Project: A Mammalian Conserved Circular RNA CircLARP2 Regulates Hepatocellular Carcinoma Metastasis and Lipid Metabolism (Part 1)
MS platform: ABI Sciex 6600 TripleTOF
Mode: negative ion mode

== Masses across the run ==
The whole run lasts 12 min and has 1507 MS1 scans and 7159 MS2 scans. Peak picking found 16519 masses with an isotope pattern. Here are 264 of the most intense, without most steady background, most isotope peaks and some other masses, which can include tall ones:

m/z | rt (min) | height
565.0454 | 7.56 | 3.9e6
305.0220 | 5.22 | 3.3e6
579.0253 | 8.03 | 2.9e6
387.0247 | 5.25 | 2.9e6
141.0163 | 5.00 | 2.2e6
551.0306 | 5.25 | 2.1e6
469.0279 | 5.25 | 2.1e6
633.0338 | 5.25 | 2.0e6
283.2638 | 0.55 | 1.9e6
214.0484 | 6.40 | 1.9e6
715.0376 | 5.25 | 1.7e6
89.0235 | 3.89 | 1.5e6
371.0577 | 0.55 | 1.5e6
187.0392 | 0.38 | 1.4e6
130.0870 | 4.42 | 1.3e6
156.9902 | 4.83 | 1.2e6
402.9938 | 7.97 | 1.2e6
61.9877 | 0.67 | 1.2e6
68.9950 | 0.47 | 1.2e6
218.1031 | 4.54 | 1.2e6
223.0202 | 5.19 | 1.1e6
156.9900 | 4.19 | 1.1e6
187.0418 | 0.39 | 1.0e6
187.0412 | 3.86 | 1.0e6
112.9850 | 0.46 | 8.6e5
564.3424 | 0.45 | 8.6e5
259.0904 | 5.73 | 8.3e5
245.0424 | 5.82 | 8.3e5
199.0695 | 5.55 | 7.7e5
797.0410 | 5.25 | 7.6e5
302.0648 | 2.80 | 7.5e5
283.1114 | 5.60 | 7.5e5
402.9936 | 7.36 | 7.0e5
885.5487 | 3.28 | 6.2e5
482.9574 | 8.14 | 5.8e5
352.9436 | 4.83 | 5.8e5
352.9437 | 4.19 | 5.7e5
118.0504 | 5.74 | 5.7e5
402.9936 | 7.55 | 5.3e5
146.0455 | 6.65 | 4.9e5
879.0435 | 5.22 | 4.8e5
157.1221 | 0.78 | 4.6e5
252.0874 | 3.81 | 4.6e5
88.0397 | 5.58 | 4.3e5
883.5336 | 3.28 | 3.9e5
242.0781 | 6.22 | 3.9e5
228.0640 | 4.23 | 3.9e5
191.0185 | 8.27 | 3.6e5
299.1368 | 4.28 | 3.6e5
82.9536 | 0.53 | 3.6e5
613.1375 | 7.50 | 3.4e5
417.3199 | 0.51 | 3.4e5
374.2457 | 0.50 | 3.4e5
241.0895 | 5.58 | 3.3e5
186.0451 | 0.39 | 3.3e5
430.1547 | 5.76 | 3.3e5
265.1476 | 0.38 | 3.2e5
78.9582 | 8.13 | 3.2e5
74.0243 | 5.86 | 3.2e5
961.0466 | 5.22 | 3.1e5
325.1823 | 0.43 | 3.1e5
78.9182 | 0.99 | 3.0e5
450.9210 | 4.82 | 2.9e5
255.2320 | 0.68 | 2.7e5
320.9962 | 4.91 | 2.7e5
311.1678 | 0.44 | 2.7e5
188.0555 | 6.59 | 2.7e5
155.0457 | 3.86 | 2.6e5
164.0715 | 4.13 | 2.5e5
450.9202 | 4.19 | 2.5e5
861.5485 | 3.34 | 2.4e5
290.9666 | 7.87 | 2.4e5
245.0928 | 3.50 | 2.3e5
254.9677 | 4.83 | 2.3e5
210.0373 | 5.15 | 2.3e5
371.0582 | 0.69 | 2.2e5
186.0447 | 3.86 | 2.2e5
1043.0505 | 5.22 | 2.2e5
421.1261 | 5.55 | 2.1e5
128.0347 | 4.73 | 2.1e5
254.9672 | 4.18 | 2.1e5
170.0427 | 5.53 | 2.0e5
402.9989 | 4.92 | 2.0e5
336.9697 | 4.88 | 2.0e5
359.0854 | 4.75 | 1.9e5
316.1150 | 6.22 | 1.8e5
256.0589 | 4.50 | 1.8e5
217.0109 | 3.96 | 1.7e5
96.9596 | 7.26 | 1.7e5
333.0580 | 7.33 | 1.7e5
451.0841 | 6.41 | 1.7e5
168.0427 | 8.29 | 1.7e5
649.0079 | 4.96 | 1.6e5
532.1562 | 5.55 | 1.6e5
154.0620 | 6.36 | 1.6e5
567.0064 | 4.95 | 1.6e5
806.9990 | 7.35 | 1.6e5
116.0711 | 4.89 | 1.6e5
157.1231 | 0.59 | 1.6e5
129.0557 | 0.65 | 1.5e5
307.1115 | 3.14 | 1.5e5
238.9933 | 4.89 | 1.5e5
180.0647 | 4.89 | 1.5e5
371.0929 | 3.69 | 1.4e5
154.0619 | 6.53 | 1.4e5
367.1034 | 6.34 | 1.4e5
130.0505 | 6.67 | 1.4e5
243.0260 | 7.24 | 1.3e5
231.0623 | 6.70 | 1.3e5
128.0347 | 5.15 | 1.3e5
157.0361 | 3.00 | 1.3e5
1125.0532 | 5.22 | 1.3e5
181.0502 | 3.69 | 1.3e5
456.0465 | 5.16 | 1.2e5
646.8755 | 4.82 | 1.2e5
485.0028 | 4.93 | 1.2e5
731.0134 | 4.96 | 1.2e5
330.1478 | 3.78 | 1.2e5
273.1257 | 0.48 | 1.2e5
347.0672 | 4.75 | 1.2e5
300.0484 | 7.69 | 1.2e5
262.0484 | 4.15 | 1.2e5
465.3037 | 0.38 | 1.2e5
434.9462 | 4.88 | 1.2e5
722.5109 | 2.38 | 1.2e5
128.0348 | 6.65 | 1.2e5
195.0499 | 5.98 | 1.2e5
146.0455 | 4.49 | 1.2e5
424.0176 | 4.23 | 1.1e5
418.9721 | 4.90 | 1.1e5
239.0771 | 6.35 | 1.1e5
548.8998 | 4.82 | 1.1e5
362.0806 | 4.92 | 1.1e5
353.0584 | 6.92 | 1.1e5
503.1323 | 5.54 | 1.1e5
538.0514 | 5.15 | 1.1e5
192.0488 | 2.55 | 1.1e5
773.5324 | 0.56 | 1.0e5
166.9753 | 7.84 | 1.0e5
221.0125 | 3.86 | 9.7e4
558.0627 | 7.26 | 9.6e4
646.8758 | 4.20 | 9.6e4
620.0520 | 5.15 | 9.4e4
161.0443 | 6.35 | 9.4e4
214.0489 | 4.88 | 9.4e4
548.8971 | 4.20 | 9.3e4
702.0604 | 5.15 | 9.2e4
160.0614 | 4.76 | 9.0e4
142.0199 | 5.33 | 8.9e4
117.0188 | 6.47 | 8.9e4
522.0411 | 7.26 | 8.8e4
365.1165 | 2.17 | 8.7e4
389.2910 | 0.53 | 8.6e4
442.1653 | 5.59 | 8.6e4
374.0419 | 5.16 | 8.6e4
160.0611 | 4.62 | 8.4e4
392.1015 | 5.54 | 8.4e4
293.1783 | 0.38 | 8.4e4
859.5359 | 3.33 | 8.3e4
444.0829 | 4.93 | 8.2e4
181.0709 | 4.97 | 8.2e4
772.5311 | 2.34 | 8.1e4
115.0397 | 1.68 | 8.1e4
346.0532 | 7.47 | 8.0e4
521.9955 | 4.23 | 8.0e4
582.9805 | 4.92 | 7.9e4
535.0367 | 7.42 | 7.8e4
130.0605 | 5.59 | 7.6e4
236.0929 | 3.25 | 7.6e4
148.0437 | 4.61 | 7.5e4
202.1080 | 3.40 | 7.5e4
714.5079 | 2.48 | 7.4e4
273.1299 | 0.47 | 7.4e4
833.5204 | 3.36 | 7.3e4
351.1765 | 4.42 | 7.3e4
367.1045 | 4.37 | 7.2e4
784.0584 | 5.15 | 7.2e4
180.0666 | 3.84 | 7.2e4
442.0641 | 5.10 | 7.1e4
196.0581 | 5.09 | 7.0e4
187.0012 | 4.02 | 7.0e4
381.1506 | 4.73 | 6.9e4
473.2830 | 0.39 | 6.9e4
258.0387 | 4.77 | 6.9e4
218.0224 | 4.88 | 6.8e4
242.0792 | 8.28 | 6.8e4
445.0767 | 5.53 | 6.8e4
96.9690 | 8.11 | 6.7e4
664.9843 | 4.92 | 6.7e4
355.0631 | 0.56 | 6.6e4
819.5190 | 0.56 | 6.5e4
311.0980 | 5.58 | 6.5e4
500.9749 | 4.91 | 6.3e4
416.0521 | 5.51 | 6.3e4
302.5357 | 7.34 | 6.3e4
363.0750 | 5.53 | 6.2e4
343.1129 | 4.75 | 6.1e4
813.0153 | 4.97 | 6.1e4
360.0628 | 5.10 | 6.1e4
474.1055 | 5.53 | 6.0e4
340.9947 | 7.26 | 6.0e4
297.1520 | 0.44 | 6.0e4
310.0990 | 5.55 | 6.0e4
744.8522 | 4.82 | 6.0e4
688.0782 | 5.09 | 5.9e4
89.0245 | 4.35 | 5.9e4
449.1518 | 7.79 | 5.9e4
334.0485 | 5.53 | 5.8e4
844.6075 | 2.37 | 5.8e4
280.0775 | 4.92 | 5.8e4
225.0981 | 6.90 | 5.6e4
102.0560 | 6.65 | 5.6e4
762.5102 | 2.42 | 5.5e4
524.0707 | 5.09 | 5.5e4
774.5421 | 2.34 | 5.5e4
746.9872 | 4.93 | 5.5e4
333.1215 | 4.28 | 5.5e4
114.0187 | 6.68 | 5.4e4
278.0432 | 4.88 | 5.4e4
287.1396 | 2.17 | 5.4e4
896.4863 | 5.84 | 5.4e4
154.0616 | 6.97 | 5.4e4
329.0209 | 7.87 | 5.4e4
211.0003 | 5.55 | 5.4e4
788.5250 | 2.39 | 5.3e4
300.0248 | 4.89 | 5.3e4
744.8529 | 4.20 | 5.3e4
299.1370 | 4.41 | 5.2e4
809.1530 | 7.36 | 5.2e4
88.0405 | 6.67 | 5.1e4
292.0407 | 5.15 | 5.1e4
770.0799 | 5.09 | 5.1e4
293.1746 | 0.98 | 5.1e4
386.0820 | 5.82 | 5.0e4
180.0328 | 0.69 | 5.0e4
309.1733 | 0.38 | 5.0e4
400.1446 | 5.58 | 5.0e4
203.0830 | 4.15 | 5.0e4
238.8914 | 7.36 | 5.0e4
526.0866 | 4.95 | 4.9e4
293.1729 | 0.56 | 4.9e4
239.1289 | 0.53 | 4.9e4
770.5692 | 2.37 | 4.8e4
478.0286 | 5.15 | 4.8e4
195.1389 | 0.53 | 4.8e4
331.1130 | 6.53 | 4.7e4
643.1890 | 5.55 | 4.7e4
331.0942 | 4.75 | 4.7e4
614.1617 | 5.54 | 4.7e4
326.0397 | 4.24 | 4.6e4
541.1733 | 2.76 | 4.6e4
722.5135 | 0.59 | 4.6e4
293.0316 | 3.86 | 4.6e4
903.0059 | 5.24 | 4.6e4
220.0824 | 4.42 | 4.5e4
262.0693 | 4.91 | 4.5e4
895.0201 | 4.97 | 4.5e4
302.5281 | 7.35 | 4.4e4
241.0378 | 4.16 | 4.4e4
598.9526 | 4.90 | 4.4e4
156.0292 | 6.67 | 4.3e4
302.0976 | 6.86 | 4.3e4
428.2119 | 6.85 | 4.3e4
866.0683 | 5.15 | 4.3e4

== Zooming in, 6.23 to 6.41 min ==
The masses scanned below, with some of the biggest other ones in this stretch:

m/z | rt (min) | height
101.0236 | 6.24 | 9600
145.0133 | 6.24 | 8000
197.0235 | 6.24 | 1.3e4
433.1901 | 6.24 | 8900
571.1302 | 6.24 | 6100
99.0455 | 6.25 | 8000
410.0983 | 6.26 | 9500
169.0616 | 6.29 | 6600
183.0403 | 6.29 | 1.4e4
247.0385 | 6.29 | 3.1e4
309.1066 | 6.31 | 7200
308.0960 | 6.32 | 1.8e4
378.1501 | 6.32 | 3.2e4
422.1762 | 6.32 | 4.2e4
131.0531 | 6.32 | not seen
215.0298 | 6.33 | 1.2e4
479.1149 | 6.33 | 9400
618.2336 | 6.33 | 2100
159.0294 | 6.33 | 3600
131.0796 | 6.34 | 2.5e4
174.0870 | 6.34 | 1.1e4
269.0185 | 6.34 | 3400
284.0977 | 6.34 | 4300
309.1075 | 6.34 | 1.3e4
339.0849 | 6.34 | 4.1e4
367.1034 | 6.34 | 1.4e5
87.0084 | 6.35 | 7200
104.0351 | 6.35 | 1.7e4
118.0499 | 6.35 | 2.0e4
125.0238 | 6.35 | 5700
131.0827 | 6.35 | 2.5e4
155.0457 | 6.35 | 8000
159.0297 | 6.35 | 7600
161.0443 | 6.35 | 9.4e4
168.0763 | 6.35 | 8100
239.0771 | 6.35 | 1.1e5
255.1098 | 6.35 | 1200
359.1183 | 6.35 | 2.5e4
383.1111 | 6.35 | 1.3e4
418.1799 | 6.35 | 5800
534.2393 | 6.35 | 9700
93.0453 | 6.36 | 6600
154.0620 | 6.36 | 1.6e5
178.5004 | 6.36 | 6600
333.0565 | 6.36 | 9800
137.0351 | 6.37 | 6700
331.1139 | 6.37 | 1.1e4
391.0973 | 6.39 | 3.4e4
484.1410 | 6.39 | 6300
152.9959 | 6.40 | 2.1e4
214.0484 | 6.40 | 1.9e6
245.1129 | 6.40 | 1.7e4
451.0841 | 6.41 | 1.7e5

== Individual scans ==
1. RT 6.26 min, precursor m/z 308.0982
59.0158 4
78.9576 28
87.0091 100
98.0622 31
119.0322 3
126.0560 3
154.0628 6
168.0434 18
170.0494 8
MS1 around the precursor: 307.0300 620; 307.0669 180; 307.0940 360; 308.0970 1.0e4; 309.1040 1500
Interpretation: [M-H]- of C11H19NO9. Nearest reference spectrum N-acetylneuraminate, CC(O)=NC1C(O)CC(O)(C(=O)O)OC1C(O)C(O)CO; the fit is partial, so an isomer is as likely. Ambiguous: Aceneuramic acid (CC(=O)NC(C(O)CC(=O)C(=O)O)C(O)C(O)C(O)CO) fits too.

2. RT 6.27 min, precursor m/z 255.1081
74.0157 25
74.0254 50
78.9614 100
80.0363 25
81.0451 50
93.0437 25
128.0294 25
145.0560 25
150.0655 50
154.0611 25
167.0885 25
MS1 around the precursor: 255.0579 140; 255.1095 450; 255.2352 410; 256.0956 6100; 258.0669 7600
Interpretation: Tentative composition C10H15N4O4-. A better scan would help confirm this. (p = 0.78) The spectrum may be mixed.
Candidates for C10H16N4O4 [M-H]-, with the chance of each: 0.17 Histidylthreonine, CC(O)C(NC(=O)C(N)Cc1c[nH]cn1)C(=O)O | 0.12 Thr-His, CC(O)C(N)C(=O)NC(Cc1cnc[nH]1)C(=O)O | 0.71 none of these

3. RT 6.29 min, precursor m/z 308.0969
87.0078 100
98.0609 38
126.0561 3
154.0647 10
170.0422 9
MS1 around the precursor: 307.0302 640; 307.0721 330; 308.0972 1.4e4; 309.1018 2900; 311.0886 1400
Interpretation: Fragment formulas: 98.0609 C5H8NO-, 87.0078 C3H3O3-. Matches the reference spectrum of N-acetylneuraminate. Formula C11H19NO9, ion [M-H]-, structure CC(O)=NC1C(O)CC(O)(C(=O)O)OC1C(O)C(O)CO. Could also be Aceneuramic acid (CC(=O)NC(C(O)CC(=O)C(=O)O)C(O)C(O)C(O)CO).

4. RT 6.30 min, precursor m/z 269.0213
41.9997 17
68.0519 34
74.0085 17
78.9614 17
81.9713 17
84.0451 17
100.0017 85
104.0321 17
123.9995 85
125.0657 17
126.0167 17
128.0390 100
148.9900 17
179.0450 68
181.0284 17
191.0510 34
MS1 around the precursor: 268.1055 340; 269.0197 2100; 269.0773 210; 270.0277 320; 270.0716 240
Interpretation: Ion C8H10N2NaO5S-, likely [M+Na-2H]- of C8H12N2O5S; structure open. (p = 0.92) Class: Carboxylic acids and derivatives. Another ion of the same compound would help confirm this.

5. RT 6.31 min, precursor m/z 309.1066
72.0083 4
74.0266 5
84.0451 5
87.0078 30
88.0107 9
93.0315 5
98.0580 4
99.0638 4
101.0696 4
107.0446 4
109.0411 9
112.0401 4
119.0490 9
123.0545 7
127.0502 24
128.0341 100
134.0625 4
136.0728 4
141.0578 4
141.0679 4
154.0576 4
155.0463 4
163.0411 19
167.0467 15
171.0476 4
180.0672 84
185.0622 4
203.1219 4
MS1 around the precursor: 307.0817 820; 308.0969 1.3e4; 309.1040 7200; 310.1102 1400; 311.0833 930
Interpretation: C14H18N2O6, [M-H]-: Glutamyltyrosine or an isomer (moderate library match). NC(CCC(O)=NC(Cc1ccc(O)cc1)C(=O)O)C(=O)O

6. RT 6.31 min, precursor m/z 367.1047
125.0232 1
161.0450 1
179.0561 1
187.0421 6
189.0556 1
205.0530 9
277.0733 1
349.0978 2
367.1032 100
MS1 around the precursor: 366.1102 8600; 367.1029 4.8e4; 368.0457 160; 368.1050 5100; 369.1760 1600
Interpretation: Precursor loses C6H10O5 to 205.0530, C6H12O6 to 187.0421. The ion is C17H19O9-. A better scan would help confirm this.

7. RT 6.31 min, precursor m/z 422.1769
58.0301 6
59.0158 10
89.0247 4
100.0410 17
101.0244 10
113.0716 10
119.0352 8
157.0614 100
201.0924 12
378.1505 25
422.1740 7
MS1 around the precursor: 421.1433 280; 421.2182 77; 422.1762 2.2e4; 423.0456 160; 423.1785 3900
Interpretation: Peaks explained: 378.1505 C14H24N3O9-, 157.0614 C6H9N2O3-. Ion C16H28N3O10-, likely [M-H]- of C16H29N3O10; structure open. (p = 0.99). Class: Organooxygen compounds.
Candidates for C16H29N3O10 [M-H]-, with the chance of each: 0.16 CC(=O)NC1C(OC(C)C(N)C(=O)NC(C(=O)O)C(C)O)OC(CO)C(O)C1O (in silico) | 0.05 CC(=O)NC1C(OC(C)C(NC(=O)C(N)C(C)O)C(=O)O)OC(CO)C(O)C1O (in silico) | 0.79 none of these

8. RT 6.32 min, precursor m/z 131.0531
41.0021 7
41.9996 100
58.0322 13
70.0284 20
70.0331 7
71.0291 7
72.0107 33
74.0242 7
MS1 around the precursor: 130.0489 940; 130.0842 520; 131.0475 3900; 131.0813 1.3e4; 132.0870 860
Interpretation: Low-mass fragments fit 41.0021 C2HO-.

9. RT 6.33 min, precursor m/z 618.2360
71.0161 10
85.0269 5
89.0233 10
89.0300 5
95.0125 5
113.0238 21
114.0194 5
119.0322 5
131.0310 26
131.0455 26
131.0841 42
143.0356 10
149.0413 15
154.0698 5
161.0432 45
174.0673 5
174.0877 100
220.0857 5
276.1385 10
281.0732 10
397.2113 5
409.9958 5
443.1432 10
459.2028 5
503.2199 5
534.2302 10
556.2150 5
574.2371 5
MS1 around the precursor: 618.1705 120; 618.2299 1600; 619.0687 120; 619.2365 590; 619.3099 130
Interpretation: Low-mass fragments fit 114.0194 C4H4NO3-, 89.0233 C3H5O3-.

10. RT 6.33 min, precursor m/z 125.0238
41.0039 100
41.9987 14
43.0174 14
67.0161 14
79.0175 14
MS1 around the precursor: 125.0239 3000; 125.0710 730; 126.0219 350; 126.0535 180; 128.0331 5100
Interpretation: Fragment formulas: 79.0175 C5H3O-, 43.0174 C2H3O-, 41.0039 C2HO-. The ion is C6H5O3-. (p = 0.94)

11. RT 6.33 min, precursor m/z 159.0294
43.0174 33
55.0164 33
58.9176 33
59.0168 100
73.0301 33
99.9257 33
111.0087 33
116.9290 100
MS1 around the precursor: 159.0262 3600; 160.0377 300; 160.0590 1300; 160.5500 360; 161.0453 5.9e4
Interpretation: Precursor loses C3H2O3 to 73.0301. Assigned ions: 73.0301 C3H5O2-, 43.0174 C2H3O-. Ion C6H7O5-, likely [M-H]- of C6H8O5; structure open. Much of the strong signal is not assigned to this ion.

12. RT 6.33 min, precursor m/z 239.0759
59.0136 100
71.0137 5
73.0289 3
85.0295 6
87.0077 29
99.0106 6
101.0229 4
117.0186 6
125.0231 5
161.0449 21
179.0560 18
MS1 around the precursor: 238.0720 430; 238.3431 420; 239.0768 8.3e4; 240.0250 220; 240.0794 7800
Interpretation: Precursor loses C6H12O6 to 59.0136. [M+CH3COO]- of C6H12O6; probably myo-Inositol, OC1C(O)C(O)C(O)C(O)C1O or a near isomer. (p = 0.71)

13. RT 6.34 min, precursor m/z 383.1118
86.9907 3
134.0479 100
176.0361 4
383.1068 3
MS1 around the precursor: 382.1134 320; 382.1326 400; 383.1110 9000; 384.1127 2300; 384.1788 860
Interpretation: C14H20N6O5S, seen as [M-H]-. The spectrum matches S-adenosylhomocysteine, Nc1ncnc2c1ncn2C1OC(CSCCC(N)C(=O)O)C(O)C1O (MSI level 2). (Nucleosides, nucleotides, and analogues > 5-deoxyribonucleosides)

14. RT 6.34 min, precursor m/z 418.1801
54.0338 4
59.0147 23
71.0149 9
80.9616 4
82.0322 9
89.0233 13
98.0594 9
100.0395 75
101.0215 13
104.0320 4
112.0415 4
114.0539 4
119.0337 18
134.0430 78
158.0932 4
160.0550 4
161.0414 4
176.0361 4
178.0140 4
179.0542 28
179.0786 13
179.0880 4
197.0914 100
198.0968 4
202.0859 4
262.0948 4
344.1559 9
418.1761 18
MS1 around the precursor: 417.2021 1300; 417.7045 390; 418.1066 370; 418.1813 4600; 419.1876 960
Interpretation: Ion C17H28N3O9-, likely [M-H]- of C17H29N3O9; structure open. A better scan would help confirm this. (p = 0.77).
Candidates for C17H29N3O9 [M-H]-, with the chance of each: 0.08 CC(=O)NC1C(OC(C)C(N)C(=O)N2CCCC2C(=O)O)OC(CO)C(O)C1O (in silico) | 0.05 CC(=O)NC1C(OC(C)C(NC(=O)C2CCCN2)C(=O)O)OC(CO)C(O)C1O (in silico) | 0.87 none of these

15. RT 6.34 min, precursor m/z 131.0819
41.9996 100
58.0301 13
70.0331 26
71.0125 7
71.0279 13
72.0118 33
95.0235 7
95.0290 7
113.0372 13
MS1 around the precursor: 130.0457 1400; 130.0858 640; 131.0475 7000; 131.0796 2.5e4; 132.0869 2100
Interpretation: Ion C5H11N2O2-, likely [M-H]- of C5H12N2O2; structure open. (p = 0.81). Class: Carboxylic acids and derivatives. A better scan would help confirm this.
Candidates for C5H12N2O2 [M-H]-, with the chance of each: 0.18 Ornithine, NCCCC(N)C(=O)O | 0.03 2-amino-3-(ethylamino)propanoic acid, CCNCC(N)C(=O)O | 0.03 Hydroxyaminovaline, CC(C)C(N)C(=O)NO | 0.03 2,4-diaminopentanoic acid, CC(N)CC(N)C(=O)O | 0.03 2-(2-propan-2-ylhydrazinyl)acetic acid, CC(C)NNCC(=O)O | 0.70 none of these

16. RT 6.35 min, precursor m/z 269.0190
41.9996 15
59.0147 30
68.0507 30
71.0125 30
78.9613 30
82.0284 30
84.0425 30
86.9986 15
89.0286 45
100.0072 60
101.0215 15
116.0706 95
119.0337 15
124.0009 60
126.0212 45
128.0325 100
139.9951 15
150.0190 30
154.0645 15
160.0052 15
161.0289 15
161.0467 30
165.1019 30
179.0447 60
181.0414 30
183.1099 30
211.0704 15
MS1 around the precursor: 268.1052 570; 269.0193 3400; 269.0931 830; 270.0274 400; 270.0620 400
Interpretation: Ion C8H10N2NaO5S-, likely [M+Na-2H]- of C8H12N2O5S; structure open. Another ion of the same compound would help confirm this. (p = 0.78)

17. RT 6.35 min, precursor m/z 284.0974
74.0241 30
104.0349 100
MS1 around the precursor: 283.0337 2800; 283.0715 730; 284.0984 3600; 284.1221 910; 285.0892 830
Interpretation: Precursor loses C6H12O6 to 104.0349. Ion C9H18NO9-, likely [M-H]- of C9H19NO9; structure open. (p = 0.84). Class: Carboxylic acids and derivatives.
Candidates, with the chance of each: 0.16 NC(CO)C(=O)OC(O)C(O)C(O)C(O)C(O)CO as [M-H]- (in silico) | 0.07 NC(CO)C(=O)OCC(O)C(O)C(O)CO as [M+HCOO]- | 0.77 none of these

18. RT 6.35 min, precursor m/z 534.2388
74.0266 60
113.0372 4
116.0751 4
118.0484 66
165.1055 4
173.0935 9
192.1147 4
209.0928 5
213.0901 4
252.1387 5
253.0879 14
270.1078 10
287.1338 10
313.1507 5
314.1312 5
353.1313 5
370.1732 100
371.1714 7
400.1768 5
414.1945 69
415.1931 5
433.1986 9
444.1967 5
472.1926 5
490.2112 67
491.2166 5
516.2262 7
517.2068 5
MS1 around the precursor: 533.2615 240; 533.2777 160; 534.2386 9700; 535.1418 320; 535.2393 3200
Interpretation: Unassigned.

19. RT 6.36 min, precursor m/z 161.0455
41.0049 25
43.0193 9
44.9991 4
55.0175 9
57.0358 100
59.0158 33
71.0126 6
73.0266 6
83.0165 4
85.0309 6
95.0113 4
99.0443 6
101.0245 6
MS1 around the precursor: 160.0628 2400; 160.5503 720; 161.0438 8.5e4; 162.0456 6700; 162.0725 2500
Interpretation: Elutes with scan 12, whose fragments include this mass, so it may be a piece broken off in the ion source. Without that clue: Ion C6H9O5-, likely [M-H]- of C6H10O5; structure open. A better scan would help confirm this. (p = 0.91).
Candidates for C6H10O5 [M-H]-, with the chance of each: 0.43 Meglutol, CC(O)(CC(=O)O)CC(=O)O | 0.04 2-hydroxy-2-methoxy-5-oxopentanoic acid, COC(O)(CCC=O)C(=O)O | 0.03 3-hydroxy-4-methoxy-3-methyl-4-oxobutanoic acid, COC(=O)C(C)(O)CC(=O)O | 0.50 none of these

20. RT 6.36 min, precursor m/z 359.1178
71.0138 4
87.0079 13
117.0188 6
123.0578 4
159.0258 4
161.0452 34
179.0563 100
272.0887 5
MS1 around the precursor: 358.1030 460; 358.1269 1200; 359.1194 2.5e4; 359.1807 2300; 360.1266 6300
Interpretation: Elutes with scan 12, and the two masses fit one molecule, C6H12O6, as [M+CH3COO]- there and [2M-H]- here. The ion is then C12H23O12-.

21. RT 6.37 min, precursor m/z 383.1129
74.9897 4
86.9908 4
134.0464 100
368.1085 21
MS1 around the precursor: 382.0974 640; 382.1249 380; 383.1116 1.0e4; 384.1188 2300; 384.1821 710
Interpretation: Fragments: 86.9908 C3H3OS-, 74.9897 C2H3OS-. Level 3: C14H20N6O5S | [M-H]- | S-adenosylhomocysteine or isomer | Nc1ncnc2c1ncn2C1OC(CSCCC(N)C(=O)O)C(O)C1O

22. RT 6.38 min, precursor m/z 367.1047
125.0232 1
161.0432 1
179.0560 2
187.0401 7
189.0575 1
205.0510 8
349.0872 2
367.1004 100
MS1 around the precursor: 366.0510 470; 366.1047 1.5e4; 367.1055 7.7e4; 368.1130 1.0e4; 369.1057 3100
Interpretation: Precursor loses C6H10O5 to 205.0510, C6H12O6 to 187.0401.

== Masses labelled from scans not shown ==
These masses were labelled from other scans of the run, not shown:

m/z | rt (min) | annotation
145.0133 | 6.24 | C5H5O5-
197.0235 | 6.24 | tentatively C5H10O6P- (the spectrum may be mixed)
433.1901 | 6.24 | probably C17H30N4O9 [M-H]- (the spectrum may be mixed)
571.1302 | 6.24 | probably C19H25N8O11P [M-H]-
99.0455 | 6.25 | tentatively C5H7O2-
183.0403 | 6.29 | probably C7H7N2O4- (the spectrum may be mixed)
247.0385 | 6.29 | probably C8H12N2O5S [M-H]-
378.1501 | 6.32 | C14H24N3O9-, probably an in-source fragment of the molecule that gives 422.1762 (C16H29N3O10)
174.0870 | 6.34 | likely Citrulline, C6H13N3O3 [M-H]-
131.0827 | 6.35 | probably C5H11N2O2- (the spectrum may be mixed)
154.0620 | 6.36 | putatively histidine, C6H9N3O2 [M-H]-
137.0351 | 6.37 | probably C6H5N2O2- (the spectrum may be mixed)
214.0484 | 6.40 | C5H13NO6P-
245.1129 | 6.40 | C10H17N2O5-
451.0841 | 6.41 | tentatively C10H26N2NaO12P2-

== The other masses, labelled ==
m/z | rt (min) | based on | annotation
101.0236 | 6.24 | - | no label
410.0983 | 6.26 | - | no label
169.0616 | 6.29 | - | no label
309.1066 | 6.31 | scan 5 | tentatively Glutamyltyrosine or an isomer, C14H18N2O6 [M-H]-
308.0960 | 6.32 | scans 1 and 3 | putatively N-acetylneuraminate or an isomer, C11H19NO9 [M-H]-
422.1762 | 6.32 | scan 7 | probably C16H29N3O10 [M-H]-
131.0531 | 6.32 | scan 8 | no label
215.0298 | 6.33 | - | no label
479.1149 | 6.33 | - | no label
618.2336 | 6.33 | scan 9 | no label
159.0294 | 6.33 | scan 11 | probably C6H8O5 [M-H]- (the spectrum may be mixed)
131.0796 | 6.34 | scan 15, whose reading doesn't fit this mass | no label
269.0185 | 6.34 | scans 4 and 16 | probably C8H12N2O5S [M+Na-2H]-
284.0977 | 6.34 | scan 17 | probably C9H19NO9 [M-H]-
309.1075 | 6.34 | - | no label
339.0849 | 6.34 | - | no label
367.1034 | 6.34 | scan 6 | probably C17H19O9-
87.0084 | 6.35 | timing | probably an in-source fragment of the molecule that gives 239.0771 (likely myo-Inositol or an isomer)
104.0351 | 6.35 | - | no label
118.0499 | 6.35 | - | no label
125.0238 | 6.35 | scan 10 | C6H5O3-
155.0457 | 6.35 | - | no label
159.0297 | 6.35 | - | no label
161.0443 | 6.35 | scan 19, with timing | C6H9O5-, probably an in-source fragment of the molecule that gives 239.0771 (likely myo-Inositol or an isomer)
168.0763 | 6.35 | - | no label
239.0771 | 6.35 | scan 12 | likely myo-Inositol or an isomer, C6H12O6 [M+CH3COO]-
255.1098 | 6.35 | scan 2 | tentatively C10H15N4O4- (the spectrum may be mixed)
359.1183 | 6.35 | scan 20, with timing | probably [2M-H]- of the molecule that gives 239.0771 (likely myo-Inositol or an isomer)
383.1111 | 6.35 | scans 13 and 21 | putatively S-adenosylhomocysteine, C14H20N6O5S [M-H]-
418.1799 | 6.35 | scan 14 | probably C17H29N3O9 [M-H]-
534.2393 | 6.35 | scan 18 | no label
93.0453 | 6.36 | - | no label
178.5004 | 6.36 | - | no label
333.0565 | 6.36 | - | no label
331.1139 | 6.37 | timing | probably [2M+Na-2H]- of the molecule that gives 154.0620 (putatively histidine)
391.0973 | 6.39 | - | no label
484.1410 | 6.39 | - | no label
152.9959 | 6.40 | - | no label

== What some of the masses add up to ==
- At 6.32 min, 2 masses probably come from one molecule, C16H29N3O10: 422.1762 [M-H]- and 378.1501 fragment.
- At 6.35 min, 4 masses probably come from one molecule, likely myo-Inositol or an isomer (C6H12O6): 239.0771 [M+CH3COO]-, 359.1183 [2M-H]-, 87.0084 fragment and 161.0443 fragment.
- At 6.36 min, 2 masses probably come from one molecule, putatively histidine (C6H9N3O2): 154.0620 [M-H]- and 331.1139 [2M+Na-2H]-.